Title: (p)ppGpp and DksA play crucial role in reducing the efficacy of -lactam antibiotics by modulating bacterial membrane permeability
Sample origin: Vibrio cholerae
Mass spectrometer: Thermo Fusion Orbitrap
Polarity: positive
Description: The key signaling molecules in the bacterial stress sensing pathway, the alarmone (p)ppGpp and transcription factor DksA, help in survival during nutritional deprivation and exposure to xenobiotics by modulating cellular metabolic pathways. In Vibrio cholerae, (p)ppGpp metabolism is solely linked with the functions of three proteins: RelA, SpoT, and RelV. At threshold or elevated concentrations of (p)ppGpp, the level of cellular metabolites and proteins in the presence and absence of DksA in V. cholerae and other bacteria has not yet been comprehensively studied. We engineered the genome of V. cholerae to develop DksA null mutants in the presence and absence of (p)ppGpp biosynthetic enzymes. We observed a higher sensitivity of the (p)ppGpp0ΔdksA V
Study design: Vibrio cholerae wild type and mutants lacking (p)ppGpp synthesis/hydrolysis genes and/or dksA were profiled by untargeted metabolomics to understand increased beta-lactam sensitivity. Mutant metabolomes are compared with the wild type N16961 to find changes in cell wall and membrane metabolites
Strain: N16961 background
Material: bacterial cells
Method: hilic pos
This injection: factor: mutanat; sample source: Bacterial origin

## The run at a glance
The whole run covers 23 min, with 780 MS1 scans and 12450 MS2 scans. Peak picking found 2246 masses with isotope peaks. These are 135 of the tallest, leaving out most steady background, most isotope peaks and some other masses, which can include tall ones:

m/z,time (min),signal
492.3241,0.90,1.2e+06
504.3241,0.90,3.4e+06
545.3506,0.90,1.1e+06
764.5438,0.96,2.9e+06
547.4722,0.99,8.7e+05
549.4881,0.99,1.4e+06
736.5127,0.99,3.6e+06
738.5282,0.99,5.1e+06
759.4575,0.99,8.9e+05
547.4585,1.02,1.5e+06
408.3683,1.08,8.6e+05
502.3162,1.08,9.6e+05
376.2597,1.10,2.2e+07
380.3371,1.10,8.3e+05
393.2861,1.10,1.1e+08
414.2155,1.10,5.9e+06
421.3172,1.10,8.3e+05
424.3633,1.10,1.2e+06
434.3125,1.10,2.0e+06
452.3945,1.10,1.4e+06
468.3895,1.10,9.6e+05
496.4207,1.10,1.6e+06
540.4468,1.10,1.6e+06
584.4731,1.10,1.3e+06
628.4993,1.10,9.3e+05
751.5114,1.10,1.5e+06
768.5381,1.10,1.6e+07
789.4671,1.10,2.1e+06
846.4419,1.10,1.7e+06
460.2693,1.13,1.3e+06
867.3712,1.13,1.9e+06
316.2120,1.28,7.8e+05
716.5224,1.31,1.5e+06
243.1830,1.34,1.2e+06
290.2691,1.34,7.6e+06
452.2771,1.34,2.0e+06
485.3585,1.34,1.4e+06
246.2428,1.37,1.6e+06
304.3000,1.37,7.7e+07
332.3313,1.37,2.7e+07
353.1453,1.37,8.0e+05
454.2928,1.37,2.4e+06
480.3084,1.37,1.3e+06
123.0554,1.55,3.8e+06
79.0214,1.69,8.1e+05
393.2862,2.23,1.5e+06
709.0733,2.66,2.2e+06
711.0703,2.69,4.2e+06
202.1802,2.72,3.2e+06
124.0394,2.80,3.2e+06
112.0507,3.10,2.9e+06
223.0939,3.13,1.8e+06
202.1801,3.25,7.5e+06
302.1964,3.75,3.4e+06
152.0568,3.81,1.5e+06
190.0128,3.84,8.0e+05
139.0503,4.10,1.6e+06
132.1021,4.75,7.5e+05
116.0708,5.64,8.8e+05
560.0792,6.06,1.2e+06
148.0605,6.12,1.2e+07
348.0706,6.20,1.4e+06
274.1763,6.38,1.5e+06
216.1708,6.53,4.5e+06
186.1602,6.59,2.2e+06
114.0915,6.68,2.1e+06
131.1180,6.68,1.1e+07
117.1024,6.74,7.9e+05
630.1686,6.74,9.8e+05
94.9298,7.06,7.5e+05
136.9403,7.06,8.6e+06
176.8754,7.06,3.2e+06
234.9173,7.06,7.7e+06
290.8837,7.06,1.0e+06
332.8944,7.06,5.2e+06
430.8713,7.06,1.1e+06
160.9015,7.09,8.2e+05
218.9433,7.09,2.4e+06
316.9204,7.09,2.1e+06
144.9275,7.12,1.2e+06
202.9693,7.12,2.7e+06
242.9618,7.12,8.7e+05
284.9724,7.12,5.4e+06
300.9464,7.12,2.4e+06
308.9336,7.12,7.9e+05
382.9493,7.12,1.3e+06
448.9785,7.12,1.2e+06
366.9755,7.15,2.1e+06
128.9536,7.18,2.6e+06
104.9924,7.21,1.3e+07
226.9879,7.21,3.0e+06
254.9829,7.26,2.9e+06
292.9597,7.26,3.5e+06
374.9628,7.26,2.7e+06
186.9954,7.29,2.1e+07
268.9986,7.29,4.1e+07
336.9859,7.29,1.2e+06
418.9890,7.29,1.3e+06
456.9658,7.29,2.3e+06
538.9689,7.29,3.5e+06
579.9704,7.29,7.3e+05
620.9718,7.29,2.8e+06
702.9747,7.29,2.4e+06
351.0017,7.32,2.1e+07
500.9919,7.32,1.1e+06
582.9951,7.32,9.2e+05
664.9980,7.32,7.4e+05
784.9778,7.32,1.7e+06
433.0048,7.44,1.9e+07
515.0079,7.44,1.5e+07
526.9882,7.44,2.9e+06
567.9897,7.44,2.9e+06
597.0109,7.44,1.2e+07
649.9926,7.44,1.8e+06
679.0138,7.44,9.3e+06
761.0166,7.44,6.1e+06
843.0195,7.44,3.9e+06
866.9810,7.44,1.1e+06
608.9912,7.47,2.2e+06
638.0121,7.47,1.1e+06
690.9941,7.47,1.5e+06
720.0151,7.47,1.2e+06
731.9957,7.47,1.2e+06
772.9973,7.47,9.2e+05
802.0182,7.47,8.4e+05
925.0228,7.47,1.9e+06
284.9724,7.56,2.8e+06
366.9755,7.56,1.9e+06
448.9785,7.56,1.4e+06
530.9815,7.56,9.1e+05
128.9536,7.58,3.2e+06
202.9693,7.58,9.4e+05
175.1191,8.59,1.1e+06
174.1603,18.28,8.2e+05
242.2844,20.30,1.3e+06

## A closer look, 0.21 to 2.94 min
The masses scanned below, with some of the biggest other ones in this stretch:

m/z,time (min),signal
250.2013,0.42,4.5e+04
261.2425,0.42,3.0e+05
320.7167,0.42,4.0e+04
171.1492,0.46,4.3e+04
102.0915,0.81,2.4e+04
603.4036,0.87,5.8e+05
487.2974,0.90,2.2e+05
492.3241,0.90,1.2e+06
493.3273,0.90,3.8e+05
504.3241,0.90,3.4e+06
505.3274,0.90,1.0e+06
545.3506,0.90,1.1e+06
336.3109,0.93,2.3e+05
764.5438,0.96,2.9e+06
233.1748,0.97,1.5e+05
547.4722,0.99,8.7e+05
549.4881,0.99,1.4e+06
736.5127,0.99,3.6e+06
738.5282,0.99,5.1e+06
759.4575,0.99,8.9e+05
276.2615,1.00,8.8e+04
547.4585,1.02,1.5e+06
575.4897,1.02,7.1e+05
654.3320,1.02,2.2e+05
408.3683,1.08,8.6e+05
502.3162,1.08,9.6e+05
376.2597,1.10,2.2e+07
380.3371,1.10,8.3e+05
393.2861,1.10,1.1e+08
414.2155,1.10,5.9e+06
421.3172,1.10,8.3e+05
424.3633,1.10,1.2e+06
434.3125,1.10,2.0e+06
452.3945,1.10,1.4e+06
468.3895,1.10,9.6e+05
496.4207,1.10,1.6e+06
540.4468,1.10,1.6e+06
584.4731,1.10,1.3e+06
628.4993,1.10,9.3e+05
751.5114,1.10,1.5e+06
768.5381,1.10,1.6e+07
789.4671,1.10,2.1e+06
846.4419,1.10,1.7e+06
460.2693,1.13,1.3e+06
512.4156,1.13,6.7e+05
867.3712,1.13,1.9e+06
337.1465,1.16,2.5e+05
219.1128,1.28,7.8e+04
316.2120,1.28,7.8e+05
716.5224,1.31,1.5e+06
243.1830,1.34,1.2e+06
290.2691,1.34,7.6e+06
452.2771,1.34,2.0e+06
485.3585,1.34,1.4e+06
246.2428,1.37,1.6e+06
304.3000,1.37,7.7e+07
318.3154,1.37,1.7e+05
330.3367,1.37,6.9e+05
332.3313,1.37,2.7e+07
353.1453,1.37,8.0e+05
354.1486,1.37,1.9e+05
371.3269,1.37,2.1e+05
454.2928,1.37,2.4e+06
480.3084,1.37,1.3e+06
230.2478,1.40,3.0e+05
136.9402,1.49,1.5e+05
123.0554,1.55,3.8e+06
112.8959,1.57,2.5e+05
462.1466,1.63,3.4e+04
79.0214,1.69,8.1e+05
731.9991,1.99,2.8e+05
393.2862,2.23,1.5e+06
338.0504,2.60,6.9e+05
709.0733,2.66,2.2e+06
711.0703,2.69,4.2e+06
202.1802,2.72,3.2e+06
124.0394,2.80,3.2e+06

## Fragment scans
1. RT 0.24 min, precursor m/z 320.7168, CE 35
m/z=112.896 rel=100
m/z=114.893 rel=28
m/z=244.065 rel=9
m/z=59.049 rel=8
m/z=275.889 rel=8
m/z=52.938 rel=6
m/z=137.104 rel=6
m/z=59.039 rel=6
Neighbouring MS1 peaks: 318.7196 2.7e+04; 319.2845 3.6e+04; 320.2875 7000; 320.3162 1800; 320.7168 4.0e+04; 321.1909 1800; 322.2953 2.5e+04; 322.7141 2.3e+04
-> Reads as inorganic or metal-containing ion. A better scan would help confirm this. (p = 0.78)

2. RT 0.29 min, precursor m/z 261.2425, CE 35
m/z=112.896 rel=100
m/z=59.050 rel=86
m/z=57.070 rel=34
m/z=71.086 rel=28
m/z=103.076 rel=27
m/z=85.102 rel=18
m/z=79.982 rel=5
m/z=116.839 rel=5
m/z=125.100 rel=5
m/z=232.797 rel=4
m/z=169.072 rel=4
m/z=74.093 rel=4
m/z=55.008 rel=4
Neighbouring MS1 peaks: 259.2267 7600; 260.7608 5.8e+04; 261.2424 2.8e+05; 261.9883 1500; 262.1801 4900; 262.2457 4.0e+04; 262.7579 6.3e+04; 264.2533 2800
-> Likely formula C15H32O3 ([M+H]+, ion C15H33O3+). (p = 0.95). Class: Organooxygen compounds.
Peak formulas, by exact mass: m/z 57.070 C4H9+; m/z 59.050 C3H7O+; m/z 71.086 C5H11+; m/z 85.102 C6H13+; m/z 103.076 C5H11O2+
Candidates for C15H32O3 [M+H]+, with the chance of each: 0.45 1-[2-(2-methoxyethoxy)ethoxy]decane, CCCCCCCCCCOCCOCCOC; 0.55 not listed

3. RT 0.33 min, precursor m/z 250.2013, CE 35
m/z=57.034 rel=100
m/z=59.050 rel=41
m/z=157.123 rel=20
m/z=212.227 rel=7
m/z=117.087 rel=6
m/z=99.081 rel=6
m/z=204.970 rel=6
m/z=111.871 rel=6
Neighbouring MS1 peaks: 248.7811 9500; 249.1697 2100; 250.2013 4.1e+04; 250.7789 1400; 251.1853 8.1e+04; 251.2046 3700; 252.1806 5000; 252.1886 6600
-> Ion formula probably C12H28NO4+. (p = 0.67).
Peak formulas, by exact mass: m/z 57.034 C3H5O+; m/z 59.050 C3H7O+; m/z 99.081 C6H11O+; m/z 157.123 C9H17O2+
Candidates for C12H24O4 [M+NH4]+, with the chance of each: 0.31 C=CCOCC(C)OCC(C)OCC(C)O; 0.05 2-[2-(2-prop-2-enoxypropoxy)propoxy]propan-1-ol, C=CCOC(C)COC(C)COC(C)CO; 0.64 not listed

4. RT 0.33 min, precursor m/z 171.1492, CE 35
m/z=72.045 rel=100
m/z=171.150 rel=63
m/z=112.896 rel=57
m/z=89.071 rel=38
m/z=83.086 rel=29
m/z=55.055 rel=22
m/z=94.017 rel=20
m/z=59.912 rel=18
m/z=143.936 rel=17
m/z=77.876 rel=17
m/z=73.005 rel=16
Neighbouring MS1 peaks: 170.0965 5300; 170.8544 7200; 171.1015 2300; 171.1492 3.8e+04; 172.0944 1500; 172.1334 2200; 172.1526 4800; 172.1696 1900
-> Tentatively 3-Cyclohexyl-1,1-dimethylurea, CN(C)C(=O)NC1CCCCC1 (C9H18N2O, [M+H]+). (p = 0.58).
Peak formulas, by exact mass: m/z 55.055 C4H7+; m/z 72.045 C3H6NO+ (loss of C6H13N); m/z 83.086 C6H11+ (loss of C3H8N2O); m/z 89.071 C3H9N2O+ (loss of C6H10); m/z 171.150 C9H19N2O+ (precursor)
Candidates for C9H18N2O [M+H]+, with the chance of each: 0.58 3-Cyclohexyl-1,1-dimethylurea, CN(C)C(=O)NC1CCCCC1; 0.05 N,N,4,4,6-pentamethyl-5,6-dihydro-1,3-oxazin-2-amine, CC1CC(C)(C)N=C(N(C)C)O1; 0.37 not listed

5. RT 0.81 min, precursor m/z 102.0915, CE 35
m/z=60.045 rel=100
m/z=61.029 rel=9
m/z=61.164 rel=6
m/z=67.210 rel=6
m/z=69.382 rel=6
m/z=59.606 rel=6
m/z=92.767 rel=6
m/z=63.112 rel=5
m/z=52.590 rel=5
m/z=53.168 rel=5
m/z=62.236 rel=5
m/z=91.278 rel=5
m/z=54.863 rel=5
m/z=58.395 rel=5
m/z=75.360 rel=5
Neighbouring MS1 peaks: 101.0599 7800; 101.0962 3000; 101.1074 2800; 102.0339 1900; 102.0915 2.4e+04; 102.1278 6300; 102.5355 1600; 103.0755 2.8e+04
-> Composition C5H12NO+; not identified further. (p = 1.00).
Peak formulas, by exact mass: m/z 60.045 C2H6NO+ (loss of C3H6)

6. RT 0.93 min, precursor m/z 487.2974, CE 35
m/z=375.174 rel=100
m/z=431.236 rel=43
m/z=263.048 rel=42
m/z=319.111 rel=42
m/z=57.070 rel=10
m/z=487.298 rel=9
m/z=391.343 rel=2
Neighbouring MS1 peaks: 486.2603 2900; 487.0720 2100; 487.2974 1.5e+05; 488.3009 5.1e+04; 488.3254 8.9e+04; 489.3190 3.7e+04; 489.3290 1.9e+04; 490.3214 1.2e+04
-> Tentatively CC(C)(C)c1cc2c(c(C(C)(C)C)c1)OP(=O)(O)Oc1c(cc(C(C)(C)C)cc1C(C)(C)C)C2 (C29H43O4P, [M+H]+). (p = 0.54). Class: Organic phosphoric acids and derivatives.
Peak formulas, by exact mass: m/z 57.070 C4H9+; m/z 263.048 C13H12O4P+; m/z 319.111 C17H20O4P+; m/z 375.174 C21H28O4P+; m/z 431.236 C25H36O4P+ (loss of C4H8); m/z 487.298 C29H44O4P+ (precursor)
Candidates for C29H43O4P [M+H]+, with the chance of each: 0.54 CC(C)(C)c1cc2c(c(C(C)(C)C)c1)OP(=O)(O)Oc1c(cc(C(C)(C)C)cc1C(C)(C)C)C2; 0.04 CC(C)(C)c1ccc2c(C(C)(C)C)c1Cc1c(C(C)(C)C)ccc(c1C(C)(C)C)OP(=O)(O)O2; 0.04 COP1(=O)Oc2c(cc(C(C)(C)C)cc2C(C)(C)C)-c2cc(C(C)(C)C)cc(C(C)(C)C)c2O1; 0.04 CC(C)(C)c1cc2c(c(C(C)(C)C)c1)Cc1c(cc(C(C)(C)C)cc1C(C)(C)C)OP(=O)(O)O2; 0.34 not listed

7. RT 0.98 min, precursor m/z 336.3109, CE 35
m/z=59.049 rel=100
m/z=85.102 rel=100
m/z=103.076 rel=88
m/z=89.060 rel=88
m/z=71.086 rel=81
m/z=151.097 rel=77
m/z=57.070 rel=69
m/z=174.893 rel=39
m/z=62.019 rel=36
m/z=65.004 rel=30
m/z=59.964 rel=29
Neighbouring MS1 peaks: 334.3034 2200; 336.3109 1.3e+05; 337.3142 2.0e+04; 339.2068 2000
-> Likely Triethylene Glycol Monododecyl Ether, CCCCCCCCCCCCOCCOCCOCCO or a close isomer (C18H38O4, [M+NH4]+). (p = 0.78). Class: Organooxygen compounds.
Peak formulas, by exact mass: m/z 57.070 C4H9+; m/z 59.049 C3H7O+; m/z 71.086 C5H11+; m/z 85.102 C6H13+; m/z 103.076 C5H11O2+; m/z 151.097 C6H15O4+

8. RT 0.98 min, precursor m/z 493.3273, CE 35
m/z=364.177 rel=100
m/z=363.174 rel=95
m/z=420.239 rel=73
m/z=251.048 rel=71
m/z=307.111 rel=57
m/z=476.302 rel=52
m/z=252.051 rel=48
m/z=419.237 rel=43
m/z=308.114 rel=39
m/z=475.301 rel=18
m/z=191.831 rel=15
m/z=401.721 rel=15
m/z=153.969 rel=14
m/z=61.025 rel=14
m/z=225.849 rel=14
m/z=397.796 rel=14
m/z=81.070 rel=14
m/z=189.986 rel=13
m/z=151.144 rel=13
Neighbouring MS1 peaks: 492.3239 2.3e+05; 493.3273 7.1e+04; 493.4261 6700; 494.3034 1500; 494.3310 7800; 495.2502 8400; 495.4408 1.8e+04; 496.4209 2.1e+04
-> Composition C28H47NO4P+; not identified further. What was isolated is the M+1 isotope of that ion.

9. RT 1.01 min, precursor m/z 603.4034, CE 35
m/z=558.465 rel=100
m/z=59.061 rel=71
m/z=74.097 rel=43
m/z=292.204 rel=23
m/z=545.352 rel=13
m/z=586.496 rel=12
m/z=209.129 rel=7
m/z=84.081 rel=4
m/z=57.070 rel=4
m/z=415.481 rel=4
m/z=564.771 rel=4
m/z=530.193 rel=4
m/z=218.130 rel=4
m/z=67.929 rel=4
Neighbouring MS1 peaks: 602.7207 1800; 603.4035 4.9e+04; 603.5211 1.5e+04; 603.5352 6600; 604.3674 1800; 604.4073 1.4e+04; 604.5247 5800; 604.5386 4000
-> Unknown.

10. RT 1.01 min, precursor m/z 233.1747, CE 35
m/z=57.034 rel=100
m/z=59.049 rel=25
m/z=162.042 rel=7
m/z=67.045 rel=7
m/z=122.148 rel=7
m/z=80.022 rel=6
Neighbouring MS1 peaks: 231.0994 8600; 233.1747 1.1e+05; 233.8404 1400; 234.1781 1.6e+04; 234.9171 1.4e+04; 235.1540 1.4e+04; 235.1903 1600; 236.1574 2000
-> Ion formula probably C12H25O4+. (p = 0.77).
Peak formulas, by exact mass: m/z 57.034 C3H5O+; m/z 59.049 C3H7O+

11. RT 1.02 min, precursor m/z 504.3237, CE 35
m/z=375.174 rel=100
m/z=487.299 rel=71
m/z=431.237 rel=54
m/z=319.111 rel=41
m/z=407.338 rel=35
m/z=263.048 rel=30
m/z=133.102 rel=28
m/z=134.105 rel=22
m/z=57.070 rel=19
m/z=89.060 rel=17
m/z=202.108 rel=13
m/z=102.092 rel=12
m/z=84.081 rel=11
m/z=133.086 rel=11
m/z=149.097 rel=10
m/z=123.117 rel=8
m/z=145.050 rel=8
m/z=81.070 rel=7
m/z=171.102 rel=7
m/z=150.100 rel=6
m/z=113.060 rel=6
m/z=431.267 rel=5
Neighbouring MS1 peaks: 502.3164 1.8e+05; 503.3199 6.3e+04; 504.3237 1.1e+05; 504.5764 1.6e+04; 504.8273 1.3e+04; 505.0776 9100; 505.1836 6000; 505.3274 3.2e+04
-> Elutes with scan 6, and the two masses fit one molecule, C29H43O4P, as [M+H]+ there and [M+NH4]+ here. Tentatively CC(C)(C)c1cc2c(c(C(C)(C)C)c1)OP(=O)(O)Oc1c(cc(C(C)(C)C)cc1C(C)(C)C)C2 (C29H43O4P, [M+NH4]+). A better scan would help confirm this. (p = 0.57).
Peak formulas, by exact mass: m/z 57.070 C4H9+; m/z 81.070 C6H9+; m/z 123.117 C9H15+; m/z 133.102 C10H13+; m/z 149.097 C10H13O+; m/z 263.048 C13H12O4P+; m/z 319.111 C17H20O4P+; m/z 375.174 C21H28O4P+; m/z 431.237 C25H36O4P+ (loss of C4H11N); m/z 487.299 C29H44O4P+ (loss of NH3)
Candidates for C29H43O4P [M+NH4]+, with the chance of each: 0.57 CC(C)(C)c1cc2c(c(C(C)(C)C)c1)OP(=O)(O)Oc1c(cc(C(C)(C)C)cc1C(C)(C)C)C2; 0.43 not listed

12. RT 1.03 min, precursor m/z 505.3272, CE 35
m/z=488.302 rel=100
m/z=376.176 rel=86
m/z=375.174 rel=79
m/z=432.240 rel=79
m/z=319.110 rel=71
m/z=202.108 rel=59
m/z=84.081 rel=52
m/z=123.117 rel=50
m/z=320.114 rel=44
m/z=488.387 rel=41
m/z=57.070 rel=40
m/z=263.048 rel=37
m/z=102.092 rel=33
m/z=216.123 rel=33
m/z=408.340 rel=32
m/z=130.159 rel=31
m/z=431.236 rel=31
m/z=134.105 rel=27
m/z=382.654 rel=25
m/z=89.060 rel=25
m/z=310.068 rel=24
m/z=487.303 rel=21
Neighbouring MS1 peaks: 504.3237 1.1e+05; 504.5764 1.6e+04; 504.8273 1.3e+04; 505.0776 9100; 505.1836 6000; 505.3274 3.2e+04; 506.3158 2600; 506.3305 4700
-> Ion formula probably C29H47NO4P+. What was isolated is the M+1 isotope of that ion.

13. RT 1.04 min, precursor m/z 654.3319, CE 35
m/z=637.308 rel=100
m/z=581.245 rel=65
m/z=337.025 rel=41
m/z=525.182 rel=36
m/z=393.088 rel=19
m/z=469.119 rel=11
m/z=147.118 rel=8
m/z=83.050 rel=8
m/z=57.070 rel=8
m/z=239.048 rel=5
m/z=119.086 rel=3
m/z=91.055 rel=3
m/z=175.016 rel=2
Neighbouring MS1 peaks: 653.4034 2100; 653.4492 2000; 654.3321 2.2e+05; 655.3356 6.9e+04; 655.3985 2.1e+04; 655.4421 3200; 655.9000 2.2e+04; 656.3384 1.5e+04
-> Tentatively CC(C)(C)c1ccc(OP2(=O)OCC3(CO2)COP(=O)(Oc2ccc(C(C)(C)C)cc2C(C)(C)C)OC3)c(C(C)(C)C)c1 (C33H50O8P2, [M+NH4]+). (p = 0.66). Class: Organic phosphoric acids and derivatives.
Peak formulas, by exact mass: m/z 57.070 C4H9+; m/z 83.050 C5H7O+; m/z 147.118 C11H15+; m/z 239.048 C11H12O4P+; m/z 337.025 C11H15O8P2+; m/z 393.088 C15H23O8P2+; m/z 469.119 C21H27O8P2+; m/z 525.182 C25H35O8P2+; m/z 581.245 C29H43O8P2+ (loss of C4H11N); m/z 637.308 C33H51O8P2+ (loss of NH3)
Candidates for C33H50O8P2 [M+NH4]+, with the chance of each: 0.66 CC(C)(C)c1ccc(OP2(=O)OCC3(CO2)COP(=O)(Oc2ccc(C(C)(C)C)cc2C(C)(C)C)OC3)c(C(C)(C)C)c1; 0.34 not listed

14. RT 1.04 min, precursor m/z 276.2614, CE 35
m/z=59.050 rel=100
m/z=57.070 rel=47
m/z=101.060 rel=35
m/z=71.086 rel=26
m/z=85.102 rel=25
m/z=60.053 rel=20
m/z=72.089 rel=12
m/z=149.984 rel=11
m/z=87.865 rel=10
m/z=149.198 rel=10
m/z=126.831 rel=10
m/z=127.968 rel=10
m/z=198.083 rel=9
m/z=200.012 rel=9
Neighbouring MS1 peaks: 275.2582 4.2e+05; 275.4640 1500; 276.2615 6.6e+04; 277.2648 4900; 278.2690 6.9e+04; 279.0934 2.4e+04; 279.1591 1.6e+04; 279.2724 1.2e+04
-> Likely formula C16H34O3 ([M+H]+, ion C16H35O3+). What was isolated is the M+1 isotope of that ion. (p = 0.91)

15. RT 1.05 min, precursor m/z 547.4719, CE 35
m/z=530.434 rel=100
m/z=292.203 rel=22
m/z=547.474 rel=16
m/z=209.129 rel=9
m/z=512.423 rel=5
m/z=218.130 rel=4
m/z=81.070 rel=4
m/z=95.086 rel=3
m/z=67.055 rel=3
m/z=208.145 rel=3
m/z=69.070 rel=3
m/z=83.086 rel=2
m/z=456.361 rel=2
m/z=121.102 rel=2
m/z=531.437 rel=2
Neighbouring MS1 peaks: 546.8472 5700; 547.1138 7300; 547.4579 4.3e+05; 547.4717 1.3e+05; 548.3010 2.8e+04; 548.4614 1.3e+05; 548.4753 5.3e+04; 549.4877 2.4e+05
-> Ion formula probably C35H63O4+. A better scan would help confirm this. The spectrum may be mixed.

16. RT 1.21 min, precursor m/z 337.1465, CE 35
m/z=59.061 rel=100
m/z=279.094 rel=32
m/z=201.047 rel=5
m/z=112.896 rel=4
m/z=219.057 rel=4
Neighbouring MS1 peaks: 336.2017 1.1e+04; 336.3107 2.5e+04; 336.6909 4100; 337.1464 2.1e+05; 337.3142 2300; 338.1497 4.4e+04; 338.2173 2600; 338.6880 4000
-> Ranked ion formulas (unconfirmed): C21H22ClN2+ 0.21; C19H18FN4O+ 0.17.

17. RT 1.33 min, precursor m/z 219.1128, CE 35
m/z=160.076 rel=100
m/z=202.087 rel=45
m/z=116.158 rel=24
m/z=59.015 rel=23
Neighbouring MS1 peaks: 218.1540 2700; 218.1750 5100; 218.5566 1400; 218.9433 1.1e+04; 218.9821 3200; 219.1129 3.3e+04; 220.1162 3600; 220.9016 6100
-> Likely formula C12H14N2O2 ([M+H]+, ion C12H15N2O2+). (p = 0.83).
Peak formulas, by exact mass: m/z 160.076 C10H10NO+ (loss of C2H5NO); m/z 202.087 C12H12NO2+ (loss of NH3)

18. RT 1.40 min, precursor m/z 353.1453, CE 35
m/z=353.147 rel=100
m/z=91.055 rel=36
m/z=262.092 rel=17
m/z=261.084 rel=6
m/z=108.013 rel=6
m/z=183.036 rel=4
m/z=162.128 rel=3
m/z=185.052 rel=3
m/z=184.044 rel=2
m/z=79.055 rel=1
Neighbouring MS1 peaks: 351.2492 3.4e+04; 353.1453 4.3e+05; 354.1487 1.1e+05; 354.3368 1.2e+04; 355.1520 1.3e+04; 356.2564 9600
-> Composition C25H22P+; not identified further.

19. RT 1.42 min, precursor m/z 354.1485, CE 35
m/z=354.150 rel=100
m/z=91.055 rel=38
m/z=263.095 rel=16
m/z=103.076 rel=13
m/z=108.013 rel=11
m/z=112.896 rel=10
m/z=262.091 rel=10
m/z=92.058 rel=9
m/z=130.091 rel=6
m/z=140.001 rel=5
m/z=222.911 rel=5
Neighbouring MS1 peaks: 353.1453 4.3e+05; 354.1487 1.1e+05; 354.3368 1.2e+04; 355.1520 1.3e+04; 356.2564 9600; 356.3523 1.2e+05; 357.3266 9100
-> Composition C25H22P+; not identified further. What was isolated is the M+1 isotope of that ion.

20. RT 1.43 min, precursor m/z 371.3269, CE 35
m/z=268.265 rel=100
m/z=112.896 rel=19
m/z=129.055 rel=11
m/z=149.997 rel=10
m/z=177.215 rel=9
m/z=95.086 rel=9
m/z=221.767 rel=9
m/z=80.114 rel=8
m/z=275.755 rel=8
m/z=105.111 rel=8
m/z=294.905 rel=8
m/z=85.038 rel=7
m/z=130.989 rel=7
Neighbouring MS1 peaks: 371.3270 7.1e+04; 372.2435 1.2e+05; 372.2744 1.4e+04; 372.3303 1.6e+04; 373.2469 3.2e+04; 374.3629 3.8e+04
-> Ion formula probably C21H43N2O3+. (p = 0.81).
Peak formulas, by exact mass: m/z 95.086 C7H11+; m/z 129.055 C6H9O3+; m/z 268.265 C17H34NO+

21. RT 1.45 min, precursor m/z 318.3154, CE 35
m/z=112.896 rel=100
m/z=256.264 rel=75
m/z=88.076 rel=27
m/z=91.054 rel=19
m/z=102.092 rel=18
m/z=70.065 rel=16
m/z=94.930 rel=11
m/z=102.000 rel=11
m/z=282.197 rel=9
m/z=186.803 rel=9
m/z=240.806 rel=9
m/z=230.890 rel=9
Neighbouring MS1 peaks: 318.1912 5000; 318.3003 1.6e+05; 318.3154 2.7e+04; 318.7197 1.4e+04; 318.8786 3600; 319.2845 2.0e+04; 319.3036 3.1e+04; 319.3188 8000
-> Not annotated. The spectrum may be mixed.

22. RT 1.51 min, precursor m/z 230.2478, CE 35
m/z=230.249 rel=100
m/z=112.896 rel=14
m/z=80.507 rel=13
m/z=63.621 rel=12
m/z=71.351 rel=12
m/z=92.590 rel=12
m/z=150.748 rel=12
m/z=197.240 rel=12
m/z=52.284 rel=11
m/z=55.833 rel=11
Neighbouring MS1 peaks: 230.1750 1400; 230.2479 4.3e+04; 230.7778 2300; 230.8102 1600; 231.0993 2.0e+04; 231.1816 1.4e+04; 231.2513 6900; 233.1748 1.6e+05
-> Composition C14H32NO+; not identified further. A better scan would help confirm this. Much of the strong signal is not assigned to this ion.

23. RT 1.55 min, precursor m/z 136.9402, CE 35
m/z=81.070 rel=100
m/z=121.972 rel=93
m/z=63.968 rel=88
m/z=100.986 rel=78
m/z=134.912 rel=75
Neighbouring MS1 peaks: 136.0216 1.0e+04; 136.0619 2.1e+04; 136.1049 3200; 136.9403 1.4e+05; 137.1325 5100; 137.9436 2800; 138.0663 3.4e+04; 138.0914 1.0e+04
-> Reads as inorganic or metal-containing ion. (p = 0.65)

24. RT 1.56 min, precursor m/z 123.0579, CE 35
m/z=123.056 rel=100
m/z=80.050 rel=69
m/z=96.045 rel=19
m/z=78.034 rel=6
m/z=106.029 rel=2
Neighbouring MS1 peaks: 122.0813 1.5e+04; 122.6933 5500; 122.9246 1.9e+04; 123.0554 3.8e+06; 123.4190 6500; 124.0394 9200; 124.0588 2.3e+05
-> Unknown.

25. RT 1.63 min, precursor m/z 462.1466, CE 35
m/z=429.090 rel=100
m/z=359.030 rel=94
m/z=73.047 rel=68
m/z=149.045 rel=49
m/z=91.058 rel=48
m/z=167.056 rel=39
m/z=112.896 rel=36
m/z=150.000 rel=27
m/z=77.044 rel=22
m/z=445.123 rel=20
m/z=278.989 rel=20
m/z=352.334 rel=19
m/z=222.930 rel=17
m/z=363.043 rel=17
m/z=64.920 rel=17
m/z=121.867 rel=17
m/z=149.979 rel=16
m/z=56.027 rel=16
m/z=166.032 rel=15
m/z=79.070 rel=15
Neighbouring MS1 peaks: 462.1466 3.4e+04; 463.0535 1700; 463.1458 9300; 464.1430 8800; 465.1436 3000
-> Reads as siloxane background ion. (p = 0.95)

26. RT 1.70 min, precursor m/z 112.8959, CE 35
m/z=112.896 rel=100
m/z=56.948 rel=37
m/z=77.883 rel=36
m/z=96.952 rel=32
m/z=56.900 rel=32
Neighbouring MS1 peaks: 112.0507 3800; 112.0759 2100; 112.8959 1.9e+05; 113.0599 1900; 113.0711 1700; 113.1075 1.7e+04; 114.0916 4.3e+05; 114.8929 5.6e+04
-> Reads as inorganic or metal-containing ion. (p = 0.65)

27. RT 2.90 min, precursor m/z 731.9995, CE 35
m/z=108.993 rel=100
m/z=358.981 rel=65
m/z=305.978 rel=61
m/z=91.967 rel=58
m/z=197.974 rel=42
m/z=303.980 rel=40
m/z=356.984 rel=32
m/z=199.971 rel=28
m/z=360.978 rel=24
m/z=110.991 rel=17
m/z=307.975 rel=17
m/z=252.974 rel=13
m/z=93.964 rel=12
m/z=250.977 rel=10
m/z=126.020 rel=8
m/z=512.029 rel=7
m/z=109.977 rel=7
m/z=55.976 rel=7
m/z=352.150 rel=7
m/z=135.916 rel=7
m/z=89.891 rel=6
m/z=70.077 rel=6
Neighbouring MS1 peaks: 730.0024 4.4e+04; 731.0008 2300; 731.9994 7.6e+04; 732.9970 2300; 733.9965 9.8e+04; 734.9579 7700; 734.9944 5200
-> Ranked ion formulas (unconfirmed): C17H24N3O23P2S+ 0.10.

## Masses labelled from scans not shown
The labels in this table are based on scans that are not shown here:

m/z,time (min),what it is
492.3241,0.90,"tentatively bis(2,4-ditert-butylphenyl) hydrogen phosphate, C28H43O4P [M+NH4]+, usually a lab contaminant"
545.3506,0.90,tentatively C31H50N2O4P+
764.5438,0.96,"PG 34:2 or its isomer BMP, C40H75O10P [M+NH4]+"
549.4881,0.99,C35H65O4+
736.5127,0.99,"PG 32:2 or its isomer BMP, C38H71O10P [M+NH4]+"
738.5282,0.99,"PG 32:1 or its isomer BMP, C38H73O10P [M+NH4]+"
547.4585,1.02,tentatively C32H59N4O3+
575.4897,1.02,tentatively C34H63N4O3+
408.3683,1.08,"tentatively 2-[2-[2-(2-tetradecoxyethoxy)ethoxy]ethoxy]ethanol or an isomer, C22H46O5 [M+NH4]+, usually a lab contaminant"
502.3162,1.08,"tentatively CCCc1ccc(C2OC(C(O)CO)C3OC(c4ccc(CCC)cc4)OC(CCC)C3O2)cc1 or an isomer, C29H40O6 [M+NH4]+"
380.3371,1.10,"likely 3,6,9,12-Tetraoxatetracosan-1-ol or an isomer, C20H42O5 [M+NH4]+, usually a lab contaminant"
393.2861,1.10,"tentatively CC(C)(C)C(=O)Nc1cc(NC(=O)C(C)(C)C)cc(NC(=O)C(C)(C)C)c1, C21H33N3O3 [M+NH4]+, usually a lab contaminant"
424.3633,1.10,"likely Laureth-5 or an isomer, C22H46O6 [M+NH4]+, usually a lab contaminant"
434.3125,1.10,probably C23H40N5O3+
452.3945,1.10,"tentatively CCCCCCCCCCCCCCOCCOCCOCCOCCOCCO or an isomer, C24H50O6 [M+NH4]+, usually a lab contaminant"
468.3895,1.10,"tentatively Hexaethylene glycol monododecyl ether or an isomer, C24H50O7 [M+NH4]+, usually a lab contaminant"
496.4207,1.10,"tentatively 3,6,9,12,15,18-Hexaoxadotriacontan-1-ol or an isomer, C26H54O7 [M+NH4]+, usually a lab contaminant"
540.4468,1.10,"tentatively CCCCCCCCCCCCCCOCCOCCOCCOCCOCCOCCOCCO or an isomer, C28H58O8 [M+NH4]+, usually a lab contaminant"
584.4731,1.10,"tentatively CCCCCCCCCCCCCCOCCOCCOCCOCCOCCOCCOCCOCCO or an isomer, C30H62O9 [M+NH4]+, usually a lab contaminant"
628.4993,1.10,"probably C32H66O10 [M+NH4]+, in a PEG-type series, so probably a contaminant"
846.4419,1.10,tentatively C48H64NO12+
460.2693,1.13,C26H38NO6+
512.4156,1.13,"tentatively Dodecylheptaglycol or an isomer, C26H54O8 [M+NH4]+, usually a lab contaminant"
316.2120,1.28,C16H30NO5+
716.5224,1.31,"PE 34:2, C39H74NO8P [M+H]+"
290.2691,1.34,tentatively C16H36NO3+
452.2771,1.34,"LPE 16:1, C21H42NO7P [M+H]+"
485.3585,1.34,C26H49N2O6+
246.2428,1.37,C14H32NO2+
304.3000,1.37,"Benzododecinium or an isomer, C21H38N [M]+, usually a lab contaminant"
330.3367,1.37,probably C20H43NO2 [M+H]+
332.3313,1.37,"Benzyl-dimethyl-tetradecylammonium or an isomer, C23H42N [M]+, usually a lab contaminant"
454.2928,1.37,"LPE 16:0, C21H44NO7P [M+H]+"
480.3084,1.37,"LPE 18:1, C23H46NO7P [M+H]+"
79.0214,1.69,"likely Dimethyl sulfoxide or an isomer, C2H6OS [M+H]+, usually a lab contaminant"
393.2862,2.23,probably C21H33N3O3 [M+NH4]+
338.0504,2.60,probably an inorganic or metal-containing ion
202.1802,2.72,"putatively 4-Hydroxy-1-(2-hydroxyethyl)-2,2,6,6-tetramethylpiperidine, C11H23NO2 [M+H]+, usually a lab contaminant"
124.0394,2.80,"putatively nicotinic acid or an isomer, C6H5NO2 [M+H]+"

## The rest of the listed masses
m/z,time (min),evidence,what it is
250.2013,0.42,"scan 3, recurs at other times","tentatively C12H28NO4+ (perhaps background, or a peak's tail)"
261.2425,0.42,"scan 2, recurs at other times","probably C15H32O3 [M+H]+ (perhaps background, or a peak's tail)"
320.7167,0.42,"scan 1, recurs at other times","probably an inorganic or metal-containing ion (perhaps background, or a peak's tail)"
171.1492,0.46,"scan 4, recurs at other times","tentatively 3-Cyclohexyl-1,1-dimethylurea, C9H18N2O [M+H]+ (perhaps background, or a peak's tail)"
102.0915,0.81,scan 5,C5H12NO+
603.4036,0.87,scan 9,not assigned
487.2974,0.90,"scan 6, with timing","probably [M+H]+ of the molecule that gives 504.3241 (C29H43O4P), usually a lab contaminant"
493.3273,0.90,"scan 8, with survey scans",probably an isotope peak of 492.3241
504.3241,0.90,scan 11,"tentatively CC(C)(C)c1cc2c(c(C(C)(C)C)c1)OP(=O)(O)Oc1c(cc(C(C)(C)C)cc1C(C)(C)C)C2, C29H43O4P [M+NH4]+, usually a lab contaminant"
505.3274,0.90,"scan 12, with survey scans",probably an isotope peak of 504.3241
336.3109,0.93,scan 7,"likely Triethylene Glycol Monododecyl Ether or an isomer, C18H38O4 [M+NH4]+, usually a lab contaminant"
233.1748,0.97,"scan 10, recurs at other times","tentatively C12H25O4+ (perhaps background, or a peak's tail)"
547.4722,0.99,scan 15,tentatively C35H63O4+ (the spectrum may be mixed)
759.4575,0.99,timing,probably [M+K]+ of the molecule that gives 738.5282 (PG 32:1 or its isomer BMP)
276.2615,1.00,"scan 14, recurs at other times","perhaps an isotope peak of C16H35O3+ (perhaps background, or a peak's tail)"
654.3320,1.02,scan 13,"tentatively CC(C)(C)c1ccc(OP2(=O)OCC3(CO2)COP(=O)(Oc2ccc(C(C)(C)C)cc2C(C)(C)C)OC3)c(C(C)(C)C)c1, C33H50O8P2 [M+NH4]+, usually a lab contaminant"
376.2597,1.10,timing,"probably [M+H]+ of the molecule that gives 393.2861 (C21H33N3O3), usually a lab contaminant"
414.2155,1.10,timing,"probably [M+K]+ of the molecule that gives 393.2861 (C21H33N3O3), usually a lab contaminant"
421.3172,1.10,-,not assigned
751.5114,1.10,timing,"probably [2M+H]+ of the molecule that gives 393.2861 (C21H33N3O3), usually a lab contaminant"
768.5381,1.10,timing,"probably [2M+NH4]+ of the molecule that gives 393.2861 (C21H33N3O3), usually a lab contaminant"
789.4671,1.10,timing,"probably [2M+K]+ of the molecule that gives 393.2861 (C21H33N3O3), usually a lab contaminant"
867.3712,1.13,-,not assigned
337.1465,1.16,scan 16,not assigned
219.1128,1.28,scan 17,probably C12H14N2O2 [M+H]+
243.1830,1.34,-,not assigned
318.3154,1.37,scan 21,not assigned
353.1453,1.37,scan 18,probably C25H22P+
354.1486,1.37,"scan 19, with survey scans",probably an isotope peak of 353.1453
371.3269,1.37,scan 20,tentatively C21H43N2O3+
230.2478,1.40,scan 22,probably C14H32NO+ (the spectrum may be mixed)
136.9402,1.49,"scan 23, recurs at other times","probably an inorganic or metal-containing ion (perhaps background, or a peak's tail)"
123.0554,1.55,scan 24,not assigned
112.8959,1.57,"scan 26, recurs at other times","probably an inorganic or metal-containing ion (perhaps background, or a peak's tail)"
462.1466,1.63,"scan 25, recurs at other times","probably a siloxane background ion (perhaps background, or a peak's tail)"
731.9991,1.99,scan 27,not assigned
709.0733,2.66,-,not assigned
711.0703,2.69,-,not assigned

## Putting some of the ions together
- At 0.90 min, 2 masses probably come from one molecule, tentatively CC(C)(C)c1cc2c(c(C(C)(C)C)c1)OP(=O)(O)Oc1c(cc(C(C)(C)C)cc1C(C)(C)C)C2 (C29H43O4P), usually a lab contaminant: 504.3241 [M+NH4]+ and 487.2974 [M+H]+.
- At 0.99 min, 2 masses probably come from one molecule, PG 32:1 or its isomer BMP (C38H73O10P): 738.5282 [M+NH4]+ and 759.4575 [M+K]+.
- At 1.10 min, 6 masses probably come from one molecule, tentatively CC(C)(C)C(=O)Nc1cc(NC(=O)C(C)(C)C)cc(NC(=O)C(C)(C)C)c1 (C21H33N3O3), usually a lab contaminant: 393.2861 [M+NH4]+, 376.2597 [M+H]+, 414.2155 [M+K]+, 751.5114 [2M+H]+, 768.5381 [2M+NH4]+ and 789.4671 [2M+K]+.